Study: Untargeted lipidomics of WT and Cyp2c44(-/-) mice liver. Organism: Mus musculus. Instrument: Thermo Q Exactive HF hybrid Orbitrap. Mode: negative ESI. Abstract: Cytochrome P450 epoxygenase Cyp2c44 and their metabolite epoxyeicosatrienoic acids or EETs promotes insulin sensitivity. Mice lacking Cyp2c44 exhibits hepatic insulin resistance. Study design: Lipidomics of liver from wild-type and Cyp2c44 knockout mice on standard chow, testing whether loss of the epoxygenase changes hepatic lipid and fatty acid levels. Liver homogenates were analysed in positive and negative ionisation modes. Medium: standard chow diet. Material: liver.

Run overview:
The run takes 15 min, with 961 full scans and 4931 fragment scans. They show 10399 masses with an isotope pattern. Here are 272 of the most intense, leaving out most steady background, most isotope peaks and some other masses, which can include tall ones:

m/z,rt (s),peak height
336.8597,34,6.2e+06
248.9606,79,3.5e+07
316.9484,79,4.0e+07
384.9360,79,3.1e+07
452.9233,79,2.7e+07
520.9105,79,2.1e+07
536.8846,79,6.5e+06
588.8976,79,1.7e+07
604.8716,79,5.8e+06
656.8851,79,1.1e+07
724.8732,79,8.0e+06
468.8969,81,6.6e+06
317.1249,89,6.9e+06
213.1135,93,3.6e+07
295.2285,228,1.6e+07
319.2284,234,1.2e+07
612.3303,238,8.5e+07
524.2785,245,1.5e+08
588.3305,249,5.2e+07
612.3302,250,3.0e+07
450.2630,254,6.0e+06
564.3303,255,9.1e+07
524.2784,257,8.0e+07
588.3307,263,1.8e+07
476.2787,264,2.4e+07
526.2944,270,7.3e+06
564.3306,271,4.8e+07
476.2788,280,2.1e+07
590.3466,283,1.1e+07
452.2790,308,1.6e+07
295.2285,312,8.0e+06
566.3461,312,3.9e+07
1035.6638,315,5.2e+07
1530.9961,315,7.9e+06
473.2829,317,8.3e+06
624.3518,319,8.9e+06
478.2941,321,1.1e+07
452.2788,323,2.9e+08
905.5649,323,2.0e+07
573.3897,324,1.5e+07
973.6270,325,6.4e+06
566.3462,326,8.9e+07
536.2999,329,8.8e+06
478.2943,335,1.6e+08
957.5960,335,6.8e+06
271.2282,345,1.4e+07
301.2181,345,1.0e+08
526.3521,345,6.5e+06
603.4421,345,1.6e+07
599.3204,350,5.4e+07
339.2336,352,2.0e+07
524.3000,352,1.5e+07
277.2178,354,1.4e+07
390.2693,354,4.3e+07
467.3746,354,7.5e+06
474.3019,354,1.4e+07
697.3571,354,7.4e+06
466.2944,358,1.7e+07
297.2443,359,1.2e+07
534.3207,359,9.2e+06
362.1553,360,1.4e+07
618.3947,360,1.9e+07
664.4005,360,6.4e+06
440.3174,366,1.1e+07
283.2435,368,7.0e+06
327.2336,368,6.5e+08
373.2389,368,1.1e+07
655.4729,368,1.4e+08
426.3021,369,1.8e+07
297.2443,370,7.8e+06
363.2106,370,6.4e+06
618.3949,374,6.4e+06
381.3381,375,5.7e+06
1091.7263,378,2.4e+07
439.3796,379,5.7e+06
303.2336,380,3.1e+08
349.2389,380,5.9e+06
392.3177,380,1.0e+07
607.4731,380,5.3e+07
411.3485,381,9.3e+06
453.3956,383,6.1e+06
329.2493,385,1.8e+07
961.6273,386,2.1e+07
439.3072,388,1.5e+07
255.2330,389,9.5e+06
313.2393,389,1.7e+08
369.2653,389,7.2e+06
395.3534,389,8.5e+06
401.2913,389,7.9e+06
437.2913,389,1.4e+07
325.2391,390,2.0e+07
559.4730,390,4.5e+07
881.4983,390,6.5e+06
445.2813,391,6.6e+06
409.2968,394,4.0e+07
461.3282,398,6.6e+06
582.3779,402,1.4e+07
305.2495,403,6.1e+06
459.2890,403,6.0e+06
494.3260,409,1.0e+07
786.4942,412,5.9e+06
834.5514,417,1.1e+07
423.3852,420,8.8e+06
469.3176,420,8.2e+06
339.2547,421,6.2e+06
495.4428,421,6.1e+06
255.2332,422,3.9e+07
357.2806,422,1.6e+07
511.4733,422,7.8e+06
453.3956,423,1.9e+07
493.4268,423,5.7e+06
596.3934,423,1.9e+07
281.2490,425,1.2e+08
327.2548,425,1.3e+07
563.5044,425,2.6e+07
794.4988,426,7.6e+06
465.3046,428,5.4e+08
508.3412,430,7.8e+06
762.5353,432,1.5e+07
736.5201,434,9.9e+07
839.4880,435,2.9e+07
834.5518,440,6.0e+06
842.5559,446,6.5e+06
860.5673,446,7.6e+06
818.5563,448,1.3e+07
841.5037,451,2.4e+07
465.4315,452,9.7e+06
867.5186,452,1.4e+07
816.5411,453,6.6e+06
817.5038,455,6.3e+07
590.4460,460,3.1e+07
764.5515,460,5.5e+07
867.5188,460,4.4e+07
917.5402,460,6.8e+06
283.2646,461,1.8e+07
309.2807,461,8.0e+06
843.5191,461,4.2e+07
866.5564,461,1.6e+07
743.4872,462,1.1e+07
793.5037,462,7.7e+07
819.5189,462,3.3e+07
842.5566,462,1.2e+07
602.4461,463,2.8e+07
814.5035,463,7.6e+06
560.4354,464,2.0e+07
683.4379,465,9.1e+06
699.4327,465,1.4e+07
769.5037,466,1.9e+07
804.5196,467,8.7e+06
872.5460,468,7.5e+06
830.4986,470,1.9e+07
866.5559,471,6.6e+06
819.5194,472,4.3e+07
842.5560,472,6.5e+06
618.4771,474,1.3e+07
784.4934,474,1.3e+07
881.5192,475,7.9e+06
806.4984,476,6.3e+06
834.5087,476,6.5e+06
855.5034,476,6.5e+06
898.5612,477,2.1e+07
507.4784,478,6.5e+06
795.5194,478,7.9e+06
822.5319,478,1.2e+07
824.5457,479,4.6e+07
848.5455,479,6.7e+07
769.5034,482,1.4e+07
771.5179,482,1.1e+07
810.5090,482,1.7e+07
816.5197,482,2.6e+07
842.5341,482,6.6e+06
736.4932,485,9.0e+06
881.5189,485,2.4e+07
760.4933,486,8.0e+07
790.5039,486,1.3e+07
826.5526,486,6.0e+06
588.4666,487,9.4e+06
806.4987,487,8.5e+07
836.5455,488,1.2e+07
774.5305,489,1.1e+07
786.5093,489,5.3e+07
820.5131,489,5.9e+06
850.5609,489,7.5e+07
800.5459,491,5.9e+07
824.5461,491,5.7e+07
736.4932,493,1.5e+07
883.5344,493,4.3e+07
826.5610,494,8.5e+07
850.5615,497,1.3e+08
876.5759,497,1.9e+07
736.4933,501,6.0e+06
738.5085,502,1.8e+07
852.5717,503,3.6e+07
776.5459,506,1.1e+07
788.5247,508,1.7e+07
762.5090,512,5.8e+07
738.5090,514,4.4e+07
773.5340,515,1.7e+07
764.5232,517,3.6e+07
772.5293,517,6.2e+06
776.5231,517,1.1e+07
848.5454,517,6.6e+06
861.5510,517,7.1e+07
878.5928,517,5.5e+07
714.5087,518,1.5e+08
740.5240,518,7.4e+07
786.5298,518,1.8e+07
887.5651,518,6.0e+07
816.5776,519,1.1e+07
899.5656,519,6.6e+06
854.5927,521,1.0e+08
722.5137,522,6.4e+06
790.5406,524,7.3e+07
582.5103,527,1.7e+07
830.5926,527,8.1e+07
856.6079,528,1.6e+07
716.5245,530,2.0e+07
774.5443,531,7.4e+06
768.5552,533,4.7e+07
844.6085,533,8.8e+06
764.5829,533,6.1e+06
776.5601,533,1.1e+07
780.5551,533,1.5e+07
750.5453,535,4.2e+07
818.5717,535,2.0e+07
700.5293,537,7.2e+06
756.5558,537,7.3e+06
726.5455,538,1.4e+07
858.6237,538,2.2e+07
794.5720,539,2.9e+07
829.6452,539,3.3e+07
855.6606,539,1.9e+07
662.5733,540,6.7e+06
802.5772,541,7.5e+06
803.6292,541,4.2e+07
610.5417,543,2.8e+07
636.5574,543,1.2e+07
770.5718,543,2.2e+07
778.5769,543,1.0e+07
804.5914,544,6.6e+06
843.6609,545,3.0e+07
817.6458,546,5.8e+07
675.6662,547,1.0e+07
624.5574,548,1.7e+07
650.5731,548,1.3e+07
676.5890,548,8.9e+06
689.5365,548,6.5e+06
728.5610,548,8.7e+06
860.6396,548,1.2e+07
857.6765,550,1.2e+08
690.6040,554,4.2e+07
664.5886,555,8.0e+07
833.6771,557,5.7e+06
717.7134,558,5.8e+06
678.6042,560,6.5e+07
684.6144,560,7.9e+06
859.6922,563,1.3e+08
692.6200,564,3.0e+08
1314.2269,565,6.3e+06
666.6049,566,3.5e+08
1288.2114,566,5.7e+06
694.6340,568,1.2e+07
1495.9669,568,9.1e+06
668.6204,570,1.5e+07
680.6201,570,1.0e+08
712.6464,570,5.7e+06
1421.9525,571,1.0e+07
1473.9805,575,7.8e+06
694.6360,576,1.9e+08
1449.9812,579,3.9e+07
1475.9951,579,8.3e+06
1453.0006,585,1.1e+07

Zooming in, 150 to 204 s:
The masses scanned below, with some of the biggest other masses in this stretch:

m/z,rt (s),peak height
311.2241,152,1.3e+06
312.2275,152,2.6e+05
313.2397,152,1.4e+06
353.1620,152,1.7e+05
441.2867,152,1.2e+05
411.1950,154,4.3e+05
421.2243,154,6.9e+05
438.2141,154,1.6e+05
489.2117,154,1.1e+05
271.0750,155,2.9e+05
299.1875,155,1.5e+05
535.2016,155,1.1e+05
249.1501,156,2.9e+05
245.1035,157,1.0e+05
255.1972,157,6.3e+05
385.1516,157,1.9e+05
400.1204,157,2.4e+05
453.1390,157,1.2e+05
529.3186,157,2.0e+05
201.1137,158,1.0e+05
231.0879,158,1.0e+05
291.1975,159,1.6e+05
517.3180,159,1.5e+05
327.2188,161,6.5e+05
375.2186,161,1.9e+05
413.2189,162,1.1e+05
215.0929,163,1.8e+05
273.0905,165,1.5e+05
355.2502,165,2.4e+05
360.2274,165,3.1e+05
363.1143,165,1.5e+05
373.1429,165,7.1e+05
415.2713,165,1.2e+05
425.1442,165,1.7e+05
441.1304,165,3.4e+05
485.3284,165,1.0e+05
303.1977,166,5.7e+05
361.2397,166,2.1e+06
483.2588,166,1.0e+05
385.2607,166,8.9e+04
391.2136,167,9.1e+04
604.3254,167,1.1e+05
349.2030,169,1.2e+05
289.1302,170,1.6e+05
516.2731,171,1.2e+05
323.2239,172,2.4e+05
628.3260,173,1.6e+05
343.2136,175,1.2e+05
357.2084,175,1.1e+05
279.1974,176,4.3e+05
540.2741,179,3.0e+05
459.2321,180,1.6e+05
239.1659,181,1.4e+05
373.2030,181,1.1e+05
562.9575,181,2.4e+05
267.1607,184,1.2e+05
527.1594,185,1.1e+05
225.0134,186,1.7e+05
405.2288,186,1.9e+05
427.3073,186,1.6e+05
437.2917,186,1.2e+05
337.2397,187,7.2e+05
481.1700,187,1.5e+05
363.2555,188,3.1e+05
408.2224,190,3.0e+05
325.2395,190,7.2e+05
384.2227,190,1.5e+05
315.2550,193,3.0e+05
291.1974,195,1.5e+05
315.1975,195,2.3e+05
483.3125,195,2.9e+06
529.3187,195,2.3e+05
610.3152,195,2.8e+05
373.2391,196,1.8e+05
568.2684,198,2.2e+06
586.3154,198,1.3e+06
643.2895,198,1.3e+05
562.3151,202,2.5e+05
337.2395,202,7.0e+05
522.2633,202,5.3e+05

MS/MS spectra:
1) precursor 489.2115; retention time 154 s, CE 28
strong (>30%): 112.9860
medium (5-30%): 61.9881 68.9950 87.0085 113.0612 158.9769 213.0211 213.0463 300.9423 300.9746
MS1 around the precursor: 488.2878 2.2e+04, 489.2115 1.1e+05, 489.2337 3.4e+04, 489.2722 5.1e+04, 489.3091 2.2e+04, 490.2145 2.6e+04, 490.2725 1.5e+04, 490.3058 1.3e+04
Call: Small ions: 113.0612 C6H9O2-, 87.0085 C3H3O3-. No confident formula. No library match. The spectrum may be mixed.

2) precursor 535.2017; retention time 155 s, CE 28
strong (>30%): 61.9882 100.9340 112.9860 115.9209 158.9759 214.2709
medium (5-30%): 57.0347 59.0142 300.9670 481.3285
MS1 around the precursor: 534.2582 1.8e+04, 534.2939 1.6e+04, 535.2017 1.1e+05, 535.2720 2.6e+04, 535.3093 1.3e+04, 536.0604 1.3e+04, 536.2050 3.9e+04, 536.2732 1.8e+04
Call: Small ions: 59.0142 C2H3O2-, 57.0347 C3H5O-. No confident formula. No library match.

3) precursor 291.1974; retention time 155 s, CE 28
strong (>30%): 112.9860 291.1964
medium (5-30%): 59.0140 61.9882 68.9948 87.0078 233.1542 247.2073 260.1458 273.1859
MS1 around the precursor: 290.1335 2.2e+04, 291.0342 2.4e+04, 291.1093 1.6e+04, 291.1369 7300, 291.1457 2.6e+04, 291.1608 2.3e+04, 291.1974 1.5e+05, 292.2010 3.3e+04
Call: Tentative composition C18H27O3-. Possibly formed in the source.

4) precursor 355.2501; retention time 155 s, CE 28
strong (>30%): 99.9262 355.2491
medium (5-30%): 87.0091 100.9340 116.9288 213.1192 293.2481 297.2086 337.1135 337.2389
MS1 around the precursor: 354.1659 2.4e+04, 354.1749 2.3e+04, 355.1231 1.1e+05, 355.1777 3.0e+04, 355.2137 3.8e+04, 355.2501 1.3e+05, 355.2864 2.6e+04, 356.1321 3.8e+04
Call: Tentative composition C20H35O5-. A better scan would help confirm this. The spectrum may be mixed.

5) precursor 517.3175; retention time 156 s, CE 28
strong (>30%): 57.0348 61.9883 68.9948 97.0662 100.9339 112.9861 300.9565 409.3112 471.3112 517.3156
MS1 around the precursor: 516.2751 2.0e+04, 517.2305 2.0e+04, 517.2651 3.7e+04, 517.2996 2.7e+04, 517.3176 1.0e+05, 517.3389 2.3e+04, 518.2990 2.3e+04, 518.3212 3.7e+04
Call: Tentative composition C30H45O7-. Much of the strong signal is not assigned to this ion. The spectrum may be mixed.

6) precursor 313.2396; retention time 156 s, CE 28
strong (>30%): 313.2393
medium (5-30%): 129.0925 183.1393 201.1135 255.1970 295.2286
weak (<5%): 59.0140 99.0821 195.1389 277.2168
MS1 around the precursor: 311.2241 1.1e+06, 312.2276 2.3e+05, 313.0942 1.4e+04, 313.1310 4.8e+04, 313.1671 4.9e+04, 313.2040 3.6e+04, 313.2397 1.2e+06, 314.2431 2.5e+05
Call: C18H34O4, [M-H]-: FA 18:1;O2 or an isomer (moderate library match).
Annotated peaks:
  313.2393 C18H33O4- (precursor)
  295.2286 C18H31O3- (loss of H2O)
  277.2168 C18H29O2- (loss of 2 H2O)
  195.1389 C12H19O2-
  183.1393 C11H19O2-
  129.0925 C7H13O2-
  99.0821 C6H11O-

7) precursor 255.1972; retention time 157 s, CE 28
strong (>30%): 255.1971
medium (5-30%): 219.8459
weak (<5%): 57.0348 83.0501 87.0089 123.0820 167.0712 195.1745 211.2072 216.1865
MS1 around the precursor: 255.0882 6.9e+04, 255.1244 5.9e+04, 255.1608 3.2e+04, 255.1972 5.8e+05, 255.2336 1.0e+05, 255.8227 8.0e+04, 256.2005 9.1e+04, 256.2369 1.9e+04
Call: Comes out with scan 6, whose fragments include this mass, so it may be a piece broken off in the ion source. Without that clue: Composition C15H27O3-; not identified further. Possibly formed in the source.

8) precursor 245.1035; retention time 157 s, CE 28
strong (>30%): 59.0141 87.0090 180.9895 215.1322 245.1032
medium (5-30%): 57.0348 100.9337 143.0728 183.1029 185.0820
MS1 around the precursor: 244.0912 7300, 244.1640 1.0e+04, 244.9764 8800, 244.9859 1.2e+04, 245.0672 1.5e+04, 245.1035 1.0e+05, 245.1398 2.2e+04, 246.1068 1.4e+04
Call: Composition C11H17O6-; not identified further.
Annotated peaks:
  245.1032 C11H17O6- (precursor)
  185.0820 C9H13O4- (loss of C2H4O2)
  183.1029 C10H15O3- (loss of CH2O3)
  87.0090 C3H3O3-
  59.0141 C2H3O2-
  57.0348 C3H5O-

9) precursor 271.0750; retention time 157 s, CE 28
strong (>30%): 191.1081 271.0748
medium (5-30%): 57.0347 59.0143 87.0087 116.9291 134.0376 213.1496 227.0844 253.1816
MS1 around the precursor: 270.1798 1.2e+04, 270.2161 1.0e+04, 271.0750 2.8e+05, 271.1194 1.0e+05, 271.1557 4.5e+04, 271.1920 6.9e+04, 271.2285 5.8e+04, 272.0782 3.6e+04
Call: Losses from the precursor: CO2 to 227.0844. Candidate ion formulas, none certain: C13H16ClO4-, score 0.57; C12H16O5P-, score 0.15. If right, neutral C13H17ClO4, [M-H]-. If C13H16ClO4-: peaks explained: 227.0844 C12H16ClO2-, 191.1081 C12H15O2-, 87.0087 C3H3O3-, 59.0143 C2H3O2-, 57.0347 C3H5O-. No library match. The spectrum may be mixed.

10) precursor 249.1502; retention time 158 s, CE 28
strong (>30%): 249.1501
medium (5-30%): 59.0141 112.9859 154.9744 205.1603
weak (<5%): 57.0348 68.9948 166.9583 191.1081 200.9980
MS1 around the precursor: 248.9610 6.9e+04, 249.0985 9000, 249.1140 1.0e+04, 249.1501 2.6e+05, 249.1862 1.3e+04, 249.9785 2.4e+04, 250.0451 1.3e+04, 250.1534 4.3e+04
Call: Composition C15H21O3-; not identified further.

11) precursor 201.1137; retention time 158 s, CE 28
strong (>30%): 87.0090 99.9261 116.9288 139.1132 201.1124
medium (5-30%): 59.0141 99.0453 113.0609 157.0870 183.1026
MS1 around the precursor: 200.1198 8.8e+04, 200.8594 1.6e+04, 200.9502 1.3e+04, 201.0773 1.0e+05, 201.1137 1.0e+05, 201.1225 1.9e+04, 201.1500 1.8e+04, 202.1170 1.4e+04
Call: Composition C10H17O4-; not identified further.
Annotated peaks:
  201.1124 C10H17O4- (precursor)
  183.1026 C10H15O3- (loss of H2O)
  157.0870 C8H13O3- (loss of C2H4O)
  139.1132 C9H15O- (loss of CH2O3)
  113.0609 C6H9O2- (loss of C4H8O2)
  99.0453 C5H7O2-
  87.0090 C3H3O3-
  59.0141 C2H3O2-

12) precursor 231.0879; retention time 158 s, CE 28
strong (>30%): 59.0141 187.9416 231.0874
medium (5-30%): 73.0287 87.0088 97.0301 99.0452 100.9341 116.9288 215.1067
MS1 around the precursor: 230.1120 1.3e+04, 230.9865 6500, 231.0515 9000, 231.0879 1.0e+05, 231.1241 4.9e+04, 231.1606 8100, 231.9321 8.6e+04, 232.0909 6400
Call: Composition C10H15O6-; not identified further.
Annotated peaks:
  231.0874 C10H15O6- (precursor)
  99.0452 C5H7O2-
  97.0301 C5H5O2-
  87.0088 C3H3O3-
  73.0287 C3H5O2-
  59.0141 C2H3O2-

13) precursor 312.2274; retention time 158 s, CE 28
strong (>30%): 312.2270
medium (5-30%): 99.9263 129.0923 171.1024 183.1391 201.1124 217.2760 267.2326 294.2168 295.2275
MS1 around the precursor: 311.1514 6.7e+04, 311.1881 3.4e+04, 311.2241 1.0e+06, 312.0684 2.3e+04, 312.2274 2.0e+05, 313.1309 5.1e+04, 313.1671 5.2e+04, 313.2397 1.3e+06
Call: Losses from the precursor: H2O to 294.2168. Small ions: 129.0923 C7H13O2-. No confident formula. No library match.

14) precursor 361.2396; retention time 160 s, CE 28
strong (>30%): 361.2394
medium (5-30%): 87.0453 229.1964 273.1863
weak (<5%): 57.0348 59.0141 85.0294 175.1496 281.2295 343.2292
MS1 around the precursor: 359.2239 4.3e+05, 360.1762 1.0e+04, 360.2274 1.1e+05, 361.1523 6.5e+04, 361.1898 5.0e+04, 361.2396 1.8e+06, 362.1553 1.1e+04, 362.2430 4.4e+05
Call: FA 22:5;O2, C22H34O4, [M-H]- (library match). Belongs to fatty acid.
Annotated peaks:
  361.2394 C22H33O4- (precursor)
  343.2292 C22H31O3- (loss of H2O)
  273.1863 C18H25O2- (loss of C4H8O2)
  229.1964 C17H25-
  175.1496 C13H19-
  87.0453 C4H7O2-
  85.0294 C4H5O2-
  59.0141 C2H3O2-
  57.0348 C3H5O-

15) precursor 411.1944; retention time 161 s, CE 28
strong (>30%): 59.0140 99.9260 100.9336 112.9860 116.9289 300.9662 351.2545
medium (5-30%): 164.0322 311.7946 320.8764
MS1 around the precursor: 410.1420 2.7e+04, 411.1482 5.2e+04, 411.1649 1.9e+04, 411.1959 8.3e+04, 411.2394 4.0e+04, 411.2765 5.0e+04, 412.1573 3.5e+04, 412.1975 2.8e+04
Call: Tentative composition C22H32ClO5-. This ion alone may not settle the call. Much of the strong signal is not assigned to this ion. The spectrum may be mixed.

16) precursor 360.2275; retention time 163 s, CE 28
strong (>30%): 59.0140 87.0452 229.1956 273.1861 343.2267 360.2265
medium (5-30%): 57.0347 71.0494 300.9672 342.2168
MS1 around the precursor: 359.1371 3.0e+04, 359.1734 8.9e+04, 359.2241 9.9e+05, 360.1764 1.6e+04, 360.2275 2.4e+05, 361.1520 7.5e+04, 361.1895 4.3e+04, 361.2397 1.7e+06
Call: Tentative composition C22H31O4-. The selected precursor is its M+1 isotope peak.

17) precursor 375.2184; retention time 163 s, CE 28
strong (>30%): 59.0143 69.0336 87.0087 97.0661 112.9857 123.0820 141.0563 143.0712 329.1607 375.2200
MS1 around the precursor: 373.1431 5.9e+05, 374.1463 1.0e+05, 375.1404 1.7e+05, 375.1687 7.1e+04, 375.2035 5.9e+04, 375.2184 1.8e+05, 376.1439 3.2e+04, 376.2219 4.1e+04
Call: Tentative composition C22H31O5-. The spectrum may be mixed.
Annotated peaks:
  375.2200 C22H31O5- (precursor)
  143.0712 C7H11O3-
  141.0563 C7H9O3-
  123.0820 C8H11O-
  97.0661 C6H9O-
  87.0087 C3H3O3-
  59.0143 C2H3O2-

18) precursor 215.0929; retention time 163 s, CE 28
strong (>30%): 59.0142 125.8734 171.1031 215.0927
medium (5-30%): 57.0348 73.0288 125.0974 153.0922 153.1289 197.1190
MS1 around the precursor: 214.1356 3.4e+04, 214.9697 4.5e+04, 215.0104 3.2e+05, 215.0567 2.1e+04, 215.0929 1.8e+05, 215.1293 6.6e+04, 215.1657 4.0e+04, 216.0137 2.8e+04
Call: Composition C10H15O5-; not identified further.
Annotated peaks:
  215.0927 C10H15O5- (precursor)
  171.1031 C9H15O3- (loss of CO2)
  153.0922 C9H13O2- (loss of CH2O3)
  125.0974 C8H13O- (loss of C2H2O4)
  73.0288 C3H5O2-
  59.0142 C2H3O2-
  57.0348 C3H5O-

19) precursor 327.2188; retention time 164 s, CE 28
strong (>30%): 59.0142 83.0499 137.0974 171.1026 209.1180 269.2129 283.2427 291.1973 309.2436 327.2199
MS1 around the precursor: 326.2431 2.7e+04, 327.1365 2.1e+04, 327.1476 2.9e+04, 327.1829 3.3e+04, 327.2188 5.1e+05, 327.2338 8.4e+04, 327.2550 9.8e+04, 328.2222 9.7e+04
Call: Ion C18H31O5-, likely [M-H]- of C18H32O5; structure open.
Annotated peaks:
  327.2199 C18H31O5- (precursor)
  291.1973 C18H27O3- (loss of 2 H2O)
  269.2129 C16H29O3- (loss of C2H2O2)
  209.1180 C12H17O3-
  171.1026 C9H15O3-
  137.0974 C9H13O-
  83.0499 C5H7O-
  59.0142 C2H3O2-

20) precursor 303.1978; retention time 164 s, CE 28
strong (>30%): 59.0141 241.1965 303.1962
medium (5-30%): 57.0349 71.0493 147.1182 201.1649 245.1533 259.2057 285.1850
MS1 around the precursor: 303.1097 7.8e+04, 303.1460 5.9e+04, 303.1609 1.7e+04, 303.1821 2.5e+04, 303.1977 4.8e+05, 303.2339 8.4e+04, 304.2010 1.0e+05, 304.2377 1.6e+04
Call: Tentatively the lipid FA 19:5;O (C19H28O3, [M-H]-).
Annotated peaks:
  303.1962 C19H27O3- (precursor)
  241.1965 C18H25- (loss of CH2O3)
  201.1649 C15H21-
  147.1182 C11H15-
  59.0141 C2H3O2-
  57.0349 C3H5O-

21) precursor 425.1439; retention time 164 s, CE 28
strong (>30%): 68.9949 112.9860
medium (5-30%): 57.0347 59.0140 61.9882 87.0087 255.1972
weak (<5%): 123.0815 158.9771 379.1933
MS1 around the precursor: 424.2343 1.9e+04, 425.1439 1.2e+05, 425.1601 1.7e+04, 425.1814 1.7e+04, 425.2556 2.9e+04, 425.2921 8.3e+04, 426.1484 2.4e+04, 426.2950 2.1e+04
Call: Small ions: 87.0087 C3H3O3-, 59.0140 C2H3O2-, 57.0347 C3H5O-. No confident formula. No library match. The spectrum may be mixed.

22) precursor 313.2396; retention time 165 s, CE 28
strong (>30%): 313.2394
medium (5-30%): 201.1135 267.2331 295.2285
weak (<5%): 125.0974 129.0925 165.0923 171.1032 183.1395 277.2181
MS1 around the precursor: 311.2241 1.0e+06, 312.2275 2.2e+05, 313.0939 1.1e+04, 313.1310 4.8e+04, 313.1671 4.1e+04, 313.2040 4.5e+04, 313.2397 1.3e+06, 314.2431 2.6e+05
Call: Composition C18H33O4-; not identified further. Class: Fatty Acyls.
Annotated peaks:
  313.2394 C18H33O4- (precursor)
  295.2285 C18H31O3- (loss of H2O)
  277.2181 C18H29O2- (loss of 2 H2O)
  267.2331 C17H31O2- (loss of CH2O2)
  201.1135 C10H17O4-
  183.1395 C11H19O2-
  171.1032 C9H15O3-
  165.0923 C10H13O2-
  129.0925 C7H13O2-
  125.0974 C8H13O-

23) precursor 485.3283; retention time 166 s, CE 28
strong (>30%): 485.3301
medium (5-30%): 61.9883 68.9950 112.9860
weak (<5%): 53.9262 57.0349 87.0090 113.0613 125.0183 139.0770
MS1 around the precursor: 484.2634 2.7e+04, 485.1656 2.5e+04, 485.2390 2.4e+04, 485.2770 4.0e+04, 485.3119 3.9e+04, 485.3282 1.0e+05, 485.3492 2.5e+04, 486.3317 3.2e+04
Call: Small ions: 139.0770 C8H11O2-, 113.0613 C6H9O2-, 87.0090 C3H3O3-, 57.0349 C3H5O-. No confident formula. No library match. The spectrum may be mixed.

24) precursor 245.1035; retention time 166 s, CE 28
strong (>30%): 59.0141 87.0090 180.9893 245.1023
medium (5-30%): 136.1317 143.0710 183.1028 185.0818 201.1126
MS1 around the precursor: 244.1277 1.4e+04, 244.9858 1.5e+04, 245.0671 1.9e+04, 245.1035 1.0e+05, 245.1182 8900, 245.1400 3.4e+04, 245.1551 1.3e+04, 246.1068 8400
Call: Composition C11H17O6-; not identified further.
Annotated peaks:
  245.1023 C11H17O6- (precursor)
  201.1126 C10H17O4- (loss of CO2)
  185.0818 C9H13O4- (loss of C2H4O2)
  183.1028 C10H15O3- (loss of CH2O3)
  143.0710 C7H11O3-
  87.0090 C3H3O3-
  59.0141 C2H3O2-

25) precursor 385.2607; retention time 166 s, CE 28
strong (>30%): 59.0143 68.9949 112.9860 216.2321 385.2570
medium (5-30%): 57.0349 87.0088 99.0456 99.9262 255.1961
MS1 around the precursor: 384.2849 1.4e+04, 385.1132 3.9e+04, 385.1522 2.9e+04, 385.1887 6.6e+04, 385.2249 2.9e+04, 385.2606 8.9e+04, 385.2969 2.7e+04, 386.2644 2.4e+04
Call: Small ions: 99.0456 C5H7O2-, 87.0088 C3H3O3-, 59.0143 C2H3O2-, 57.0349 C3H5O-. No confident formula. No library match. The spectrum may be mixed.

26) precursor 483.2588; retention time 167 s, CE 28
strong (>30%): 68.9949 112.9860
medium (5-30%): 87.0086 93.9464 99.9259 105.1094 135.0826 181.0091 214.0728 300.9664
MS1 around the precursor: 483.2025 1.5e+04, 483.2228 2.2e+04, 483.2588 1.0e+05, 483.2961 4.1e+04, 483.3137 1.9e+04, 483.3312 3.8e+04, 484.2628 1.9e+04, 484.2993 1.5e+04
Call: Tentative composition C23H38F3O7-. This ion alone may not settle the call. The spectrum may be mixed.
Annotated peaks:
  112.9860 C2F3O2-
  105.1094 C6H14F-
  87.0086 C3H3O3-
  68.9949 CF3-

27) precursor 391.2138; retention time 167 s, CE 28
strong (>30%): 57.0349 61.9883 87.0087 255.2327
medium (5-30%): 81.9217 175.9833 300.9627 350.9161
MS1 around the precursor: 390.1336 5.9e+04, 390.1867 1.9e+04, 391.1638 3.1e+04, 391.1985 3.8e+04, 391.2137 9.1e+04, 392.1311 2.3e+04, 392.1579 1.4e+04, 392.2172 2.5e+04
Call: Tentative composition C22H31O6-. A better scan would help confirm this. Much of the strong signal is not assigned to this ion. The spectrum may be mixed.

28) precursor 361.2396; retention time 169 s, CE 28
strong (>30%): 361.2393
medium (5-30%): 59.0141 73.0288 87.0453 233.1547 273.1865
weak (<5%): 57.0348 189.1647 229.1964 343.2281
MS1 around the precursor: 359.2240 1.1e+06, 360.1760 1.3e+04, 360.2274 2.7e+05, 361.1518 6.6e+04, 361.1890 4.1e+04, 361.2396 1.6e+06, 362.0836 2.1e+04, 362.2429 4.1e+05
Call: Composition C22H33O4-; not identified further. Class: Fatty Acyls.
Annotated peaks:
  361.2393 C22H33O4- (precursor)
  343.2281 C22H31O3- (loss of H2O)
  273.1865 C18H25O2- (loss of C4H8O2)
  233.1547 C15H21O2-
  229.1964 C17H25-
  189.1647 C14H21-
  87.0453 C4H7O2-
  73.0288 C3H5O2-
  59.0141 C2H3O2-
  57.0348 C3H5O-

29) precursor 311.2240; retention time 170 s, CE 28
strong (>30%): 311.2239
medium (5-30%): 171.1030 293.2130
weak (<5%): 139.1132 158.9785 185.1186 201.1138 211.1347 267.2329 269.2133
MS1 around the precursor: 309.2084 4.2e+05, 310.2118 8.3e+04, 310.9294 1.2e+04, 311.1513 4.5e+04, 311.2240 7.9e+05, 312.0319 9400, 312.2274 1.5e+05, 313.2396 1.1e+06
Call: Tentative composition C18H31O4-.
Annotated peaks:
  311.2239 C18H31O4- (precursor)
  293.2130 C18H29O3- (loss of H2O)
  269.2133 C16H29O3- (loss of C2H2O)
  267.2329 C17H31O2- (loss of CO2)
  211.1347 C12H19O3-
  201.1138 C10H17O4-
  185.1186 C10H17O3-
  171.1030 C9H15O3-
  139.1132 C9H15O-

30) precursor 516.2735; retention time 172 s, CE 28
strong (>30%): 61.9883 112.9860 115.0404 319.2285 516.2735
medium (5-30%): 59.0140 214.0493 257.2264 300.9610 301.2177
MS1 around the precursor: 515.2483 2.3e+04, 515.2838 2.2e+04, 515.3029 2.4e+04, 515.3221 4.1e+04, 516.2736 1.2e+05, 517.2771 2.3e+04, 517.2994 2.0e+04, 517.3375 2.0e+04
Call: Tentative composition C25H43NO8P-.
Annotated peaks:
  516.2735 C25H43NO8P- (precursor)
  319.2285 C20H31O3-
  301.2177 C20H29O2-
  214.0493 C5H13NO6P-
  115.0404 C5H7O3-
  59.0140 C2H3O2-

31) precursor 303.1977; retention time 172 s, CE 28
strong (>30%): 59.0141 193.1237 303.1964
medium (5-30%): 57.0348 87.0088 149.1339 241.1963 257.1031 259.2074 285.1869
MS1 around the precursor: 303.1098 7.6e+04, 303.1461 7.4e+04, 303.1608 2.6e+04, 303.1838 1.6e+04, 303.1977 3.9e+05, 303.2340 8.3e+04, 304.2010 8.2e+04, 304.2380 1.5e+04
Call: Tentative composition C19H27O3-.
Annotated peaks:
  303.1964 C19H27O3- (precursor)
  285.1869 C19H25O2- (loss of H2O)
  259.2074 C18H27O- (loss of CO2)
  241.1963 C18H25- (loss of CH2O3)
  193.1237 C12H17O2-
  149.1339 C11H17-
  87.0088 C3H3O3-
  59.0141 C2H3O2-
  57.0348 C3H5O-

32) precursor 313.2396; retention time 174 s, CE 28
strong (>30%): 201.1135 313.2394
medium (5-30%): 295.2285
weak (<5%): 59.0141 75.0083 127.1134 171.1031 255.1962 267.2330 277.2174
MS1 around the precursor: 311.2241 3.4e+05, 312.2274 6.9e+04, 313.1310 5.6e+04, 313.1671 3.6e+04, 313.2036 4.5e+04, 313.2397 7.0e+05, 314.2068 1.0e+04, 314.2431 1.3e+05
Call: Tentative composition C18H33O4-.
Annotated peaks:
  313.2394 C18H33O4- (precursor)
  295.2285 C18H31O3- (loss of H2O)
  277.2174 C18H29O2- (loss of 2 H2O)
  267.2330 C17H31O2- (loss of CH2O2)
  255.1962 C15H27O3- (loss of C3H6O)
  201.1135 C10H17O4-
  171.1031 C9H15O3-
  127.1134 C8H15O-
  75.0083 C2H3O3-
  59.0141 C2H3O2-

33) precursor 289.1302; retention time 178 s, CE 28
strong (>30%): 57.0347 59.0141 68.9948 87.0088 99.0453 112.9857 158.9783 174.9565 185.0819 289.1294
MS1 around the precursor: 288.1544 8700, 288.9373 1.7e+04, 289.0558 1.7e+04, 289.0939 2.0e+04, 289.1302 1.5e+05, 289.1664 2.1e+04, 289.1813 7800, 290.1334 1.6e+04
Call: Probably not a sample metabolite as such: magnesium adduct ion, MgC12H24NO3Cl-.

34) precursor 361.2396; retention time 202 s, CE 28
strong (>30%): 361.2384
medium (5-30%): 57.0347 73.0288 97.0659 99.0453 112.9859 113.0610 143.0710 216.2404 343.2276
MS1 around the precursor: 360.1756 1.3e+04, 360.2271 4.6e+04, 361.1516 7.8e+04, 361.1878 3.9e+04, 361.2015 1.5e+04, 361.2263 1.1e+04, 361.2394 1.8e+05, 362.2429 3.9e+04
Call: Tentatively the lipid FA 22:5;O2 (C22H34O4, [M-H]-).
Annotated peaks:
  361.2384 C22H33O4- (precursor)
  343.2276 C22H31O3- (loss of H2O)
  143.0710 C7H11O3-
  113.0610 C6H9O2-
  99.0453 C5H7O2-
  97.0659 C6H9O-
  73.0288 C3H5O2-
  57.0347 C3H5O-

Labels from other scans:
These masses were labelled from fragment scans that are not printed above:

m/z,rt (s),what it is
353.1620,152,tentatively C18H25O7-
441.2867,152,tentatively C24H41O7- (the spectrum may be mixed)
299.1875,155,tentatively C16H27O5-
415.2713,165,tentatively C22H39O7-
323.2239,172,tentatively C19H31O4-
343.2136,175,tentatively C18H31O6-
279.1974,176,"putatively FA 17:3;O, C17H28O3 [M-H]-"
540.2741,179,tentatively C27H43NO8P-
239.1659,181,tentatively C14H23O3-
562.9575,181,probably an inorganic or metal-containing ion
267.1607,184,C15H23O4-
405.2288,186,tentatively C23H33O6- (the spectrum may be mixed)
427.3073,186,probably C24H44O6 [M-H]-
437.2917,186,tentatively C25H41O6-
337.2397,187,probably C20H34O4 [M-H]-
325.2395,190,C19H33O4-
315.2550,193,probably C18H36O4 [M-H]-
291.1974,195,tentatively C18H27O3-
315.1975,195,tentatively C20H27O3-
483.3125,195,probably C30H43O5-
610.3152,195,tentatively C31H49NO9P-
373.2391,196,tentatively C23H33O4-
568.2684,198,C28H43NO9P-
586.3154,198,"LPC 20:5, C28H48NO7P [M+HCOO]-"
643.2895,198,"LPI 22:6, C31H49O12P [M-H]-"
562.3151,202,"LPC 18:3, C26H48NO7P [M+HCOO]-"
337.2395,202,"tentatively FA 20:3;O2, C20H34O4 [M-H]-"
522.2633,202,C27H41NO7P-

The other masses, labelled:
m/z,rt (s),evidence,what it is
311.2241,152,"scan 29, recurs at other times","tentatively C18H31O4- (perhaps background, or a peak's tail)"
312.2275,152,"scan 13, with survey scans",probably an isotope peak of 311.2241
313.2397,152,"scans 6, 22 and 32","tentatively FA 18:1;O2 or an isomer, C18H34O4 [M-H]-"
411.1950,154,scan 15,"tentatively C22H32ClO5- (the spectrum may be mixed), which with 421.2243, 438.2141 and 489.2117 fits [M+Cl]- of C22H32O5"
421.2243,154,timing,probably [M+HCOO]- of the molecule that gives 411.1950 (tentatively C22H32O5)
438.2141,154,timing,probably [M+NO3]- of the molecule that gives 411.1950 (tentatively C22H32O5)
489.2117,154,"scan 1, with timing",probably [M+CF3COO]- of the molecule that gives 411.1950 (tentatively C22H32O5)
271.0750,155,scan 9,unlabelled
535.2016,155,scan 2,unlabelled
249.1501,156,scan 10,probably C15H21O3-
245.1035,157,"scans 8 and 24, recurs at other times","C11H17O6- (perhaps background, or a peak's tail)"
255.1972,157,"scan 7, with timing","C15H27O3-, probably an in-source fragment of the molecule that gives 313.2397 (tentatively FA 18:1;O2 or an isomer)"
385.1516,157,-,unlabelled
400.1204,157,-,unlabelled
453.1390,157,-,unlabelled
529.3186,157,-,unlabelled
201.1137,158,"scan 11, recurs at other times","C10H17O4- (perhaps background, or a peak's tail)"
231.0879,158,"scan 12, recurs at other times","C10H15O6- (perhaps background, or a peak's tail)"
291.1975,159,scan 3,tentatively C18H27O3-
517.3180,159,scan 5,tentatively C30H45O7- (the spectrum may be mixed)
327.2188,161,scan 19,probably C18H32O5 [M-H]-
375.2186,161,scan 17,tentatively C22H31O5- (the spectrum may be mixed)
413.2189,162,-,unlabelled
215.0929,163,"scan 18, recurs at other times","C10H15O5- (perhaps background, or a peak's tail)"
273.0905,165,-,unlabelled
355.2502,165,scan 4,tentatively C20H35O5- (the spectrum may be mixed)
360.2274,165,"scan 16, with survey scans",probably an isotope peak of 359.2240
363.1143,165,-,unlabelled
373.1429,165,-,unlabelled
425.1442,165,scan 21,unlabelled
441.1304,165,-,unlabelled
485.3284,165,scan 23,unlabelled
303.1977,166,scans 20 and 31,"tentatively FA 19:5;O, C19H28O3 [M-H]-"
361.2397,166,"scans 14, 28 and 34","putatively FA 22:5;O2, C22H34O4 [M-H]-"
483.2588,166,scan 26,tentatively C23H38F3O7- (the spectrum may be mixed)
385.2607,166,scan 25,unlabelled
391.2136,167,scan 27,tentatively C22H31O6- (the spectrum may be mixed)
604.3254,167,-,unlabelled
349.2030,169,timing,probably [M+HCOO]- of the molecule that gives 303.1977 (tentatively FA 19:5;O)
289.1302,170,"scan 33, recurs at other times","probably a magnesium adduct ion (perhaps background, or a peak's tail)"
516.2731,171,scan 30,tentatively C25H43NO8P-
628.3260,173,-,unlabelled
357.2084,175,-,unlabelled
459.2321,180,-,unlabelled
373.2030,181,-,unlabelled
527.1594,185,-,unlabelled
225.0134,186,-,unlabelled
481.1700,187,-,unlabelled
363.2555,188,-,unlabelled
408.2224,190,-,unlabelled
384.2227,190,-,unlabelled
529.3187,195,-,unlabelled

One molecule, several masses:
- At 152 s, 2 masses probably come from one molecule, tentatively FA 18:1;O2 or an isomer (C18H34O4): 313.2397 [M-H]- and 255.1972 fragment.
- At 154 s, 4 masses probably come from one molecule, C22H32O5: 411.1950 [M+Cl]-, 421.2243 [M+HCOO]-, 438.2141 [M+NO3]- and 489.2117 [M+CF3COO]-.
- At 166 s, 2 masses probably come from one molecule, tentatively FA 19:5;O (C19H28O3): 303.1977 [M-H]- and 349.2030 [M+HCOO]-.